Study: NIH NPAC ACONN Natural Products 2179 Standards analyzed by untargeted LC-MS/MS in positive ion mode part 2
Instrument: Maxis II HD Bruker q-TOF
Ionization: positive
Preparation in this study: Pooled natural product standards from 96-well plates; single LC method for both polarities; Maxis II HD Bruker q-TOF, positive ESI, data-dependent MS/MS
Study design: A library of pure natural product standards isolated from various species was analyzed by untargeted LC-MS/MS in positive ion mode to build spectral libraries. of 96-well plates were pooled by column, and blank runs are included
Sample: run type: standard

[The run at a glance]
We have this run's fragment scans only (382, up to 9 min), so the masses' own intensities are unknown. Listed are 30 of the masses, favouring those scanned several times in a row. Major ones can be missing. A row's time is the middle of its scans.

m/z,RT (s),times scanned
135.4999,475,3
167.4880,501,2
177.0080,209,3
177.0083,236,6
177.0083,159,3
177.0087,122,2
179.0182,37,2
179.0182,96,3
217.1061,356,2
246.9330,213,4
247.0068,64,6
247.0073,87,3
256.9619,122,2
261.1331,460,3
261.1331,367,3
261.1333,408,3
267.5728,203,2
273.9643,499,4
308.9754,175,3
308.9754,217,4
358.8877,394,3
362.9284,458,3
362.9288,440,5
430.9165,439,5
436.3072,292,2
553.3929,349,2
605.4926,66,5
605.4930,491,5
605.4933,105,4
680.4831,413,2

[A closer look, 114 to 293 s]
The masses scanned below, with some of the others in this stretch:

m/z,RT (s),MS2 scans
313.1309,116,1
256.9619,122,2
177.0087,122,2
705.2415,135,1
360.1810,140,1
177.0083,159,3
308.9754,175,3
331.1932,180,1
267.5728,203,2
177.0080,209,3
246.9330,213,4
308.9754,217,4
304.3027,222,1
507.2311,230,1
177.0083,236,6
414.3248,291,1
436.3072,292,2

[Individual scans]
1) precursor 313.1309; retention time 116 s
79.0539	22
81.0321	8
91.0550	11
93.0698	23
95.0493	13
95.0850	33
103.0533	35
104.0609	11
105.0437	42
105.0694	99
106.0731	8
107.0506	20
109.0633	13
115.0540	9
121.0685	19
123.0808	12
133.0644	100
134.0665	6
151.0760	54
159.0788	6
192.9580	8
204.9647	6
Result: Ion formula C15H21O7+; adduct and structure open. Confidence 0.93.
Candidates for C15H22O8 [M+H-H2O]+, with the chance of each:
  Bartsioside, OCC1=CCC2C=COC(OC3OC(CO)C(O)C(O)C3O)C12: 0.41
  something else: 0.59

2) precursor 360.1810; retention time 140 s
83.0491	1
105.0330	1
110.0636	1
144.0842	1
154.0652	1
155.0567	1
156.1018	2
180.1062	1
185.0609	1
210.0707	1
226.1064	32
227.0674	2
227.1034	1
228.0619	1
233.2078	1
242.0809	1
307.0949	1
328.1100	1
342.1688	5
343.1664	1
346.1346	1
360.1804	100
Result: CC(C)(O)CC(CO)NC(=O)CC(O)CC(=O)Cc1ccccc1; C18H27NO5, [M+Na]+. No standard was run. Confidence 1.00.
Candidates for C18H27NO5 [M+Na]+, with the chance of each:
  CC(C)(O)CC(CO)NC(=O)CC(O)CC(=O)Cc1ccccc1: 1.00
  something else: 0.00

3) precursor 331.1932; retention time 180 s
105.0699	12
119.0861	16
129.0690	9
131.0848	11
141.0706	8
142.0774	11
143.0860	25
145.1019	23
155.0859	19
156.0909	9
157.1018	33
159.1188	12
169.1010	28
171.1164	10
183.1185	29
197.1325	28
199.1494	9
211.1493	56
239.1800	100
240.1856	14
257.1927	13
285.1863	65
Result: Ion formula C20H27O4+; adduct and structure open. Confidence 1.00.

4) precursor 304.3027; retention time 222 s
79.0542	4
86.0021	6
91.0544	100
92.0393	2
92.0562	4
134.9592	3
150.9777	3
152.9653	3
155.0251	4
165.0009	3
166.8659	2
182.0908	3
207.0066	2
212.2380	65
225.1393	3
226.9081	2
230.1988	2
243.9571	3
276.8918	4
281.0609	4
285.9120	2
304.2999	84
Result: Ion formula C21H38N+; adduct and structure open. Confidence 0.94.

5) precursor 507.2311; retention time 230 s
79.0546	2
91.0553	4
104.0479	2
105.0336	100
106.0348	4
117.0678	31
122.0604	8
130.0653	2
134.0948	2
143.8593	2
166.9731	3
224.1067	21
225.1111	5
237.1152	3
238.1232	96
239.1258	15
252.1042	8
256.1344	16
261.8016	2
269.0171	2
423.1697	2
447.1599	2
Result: Asperphenamate, O=C(NC(COC(=O)C(Cc1ccccc1)NC(=O)c1ccccc1)Cc1ccccc1)c1ccccc1; C32H30N2O4, [M+H]+. No standard was run. Confidence 0.97. Likely class: Carboxylic acids and derivatives.
Candidates for C32H30N2O4 [M+H]+, with the chance of each:
  Asperphenamate, O=C(NC(COC(=O)C(Cc1ccccc1)NC(=O)c1ccccc1)Cc1ccccc1)c1ccccc1: 0.97
  something else: 0.03

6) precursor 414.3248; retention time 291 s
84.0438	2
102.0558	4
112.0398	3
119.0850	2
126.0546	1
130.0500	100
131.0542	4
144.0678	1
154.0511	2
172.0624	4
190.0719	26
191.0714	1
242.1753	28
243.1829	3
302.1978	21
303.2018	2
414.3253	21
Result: Likely formula C23H43NO5 ([M+H]+, ion C23H44NO5+). Confidence 0.95.

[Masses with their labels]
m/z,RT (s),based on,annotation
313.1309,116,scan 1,C15H21O7+
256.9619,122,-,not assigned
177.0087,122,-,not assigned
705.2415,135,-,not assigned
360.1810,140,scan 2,"CC(C)(O)CC(CO)NC(=O)CC(O)CC(=O)Cc1ccccc1, C18H27NO5 [M+Na]+"
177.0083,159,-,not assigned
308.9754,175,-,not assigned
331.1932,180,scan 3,C20H27O4+
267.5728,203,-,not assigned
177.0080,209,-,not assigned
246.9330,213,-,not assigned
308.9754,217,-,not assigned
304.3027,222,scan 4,C21H38N+
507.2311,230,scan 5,"Asperphenamate, C32H30N2O4 [M+H]+"
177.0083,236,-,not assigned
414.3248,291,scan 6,probably C23H43NO5 [M+H]+
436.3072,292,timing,probably [M+Na]+ of the molecule that gives 414.3248 (C23H43NO5)

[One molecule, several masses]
- At 291 s, 2 masses probably come from one molecule, C23H43NO5: 414.3248 [M+H]+ and 436.3072 [M+Na]+.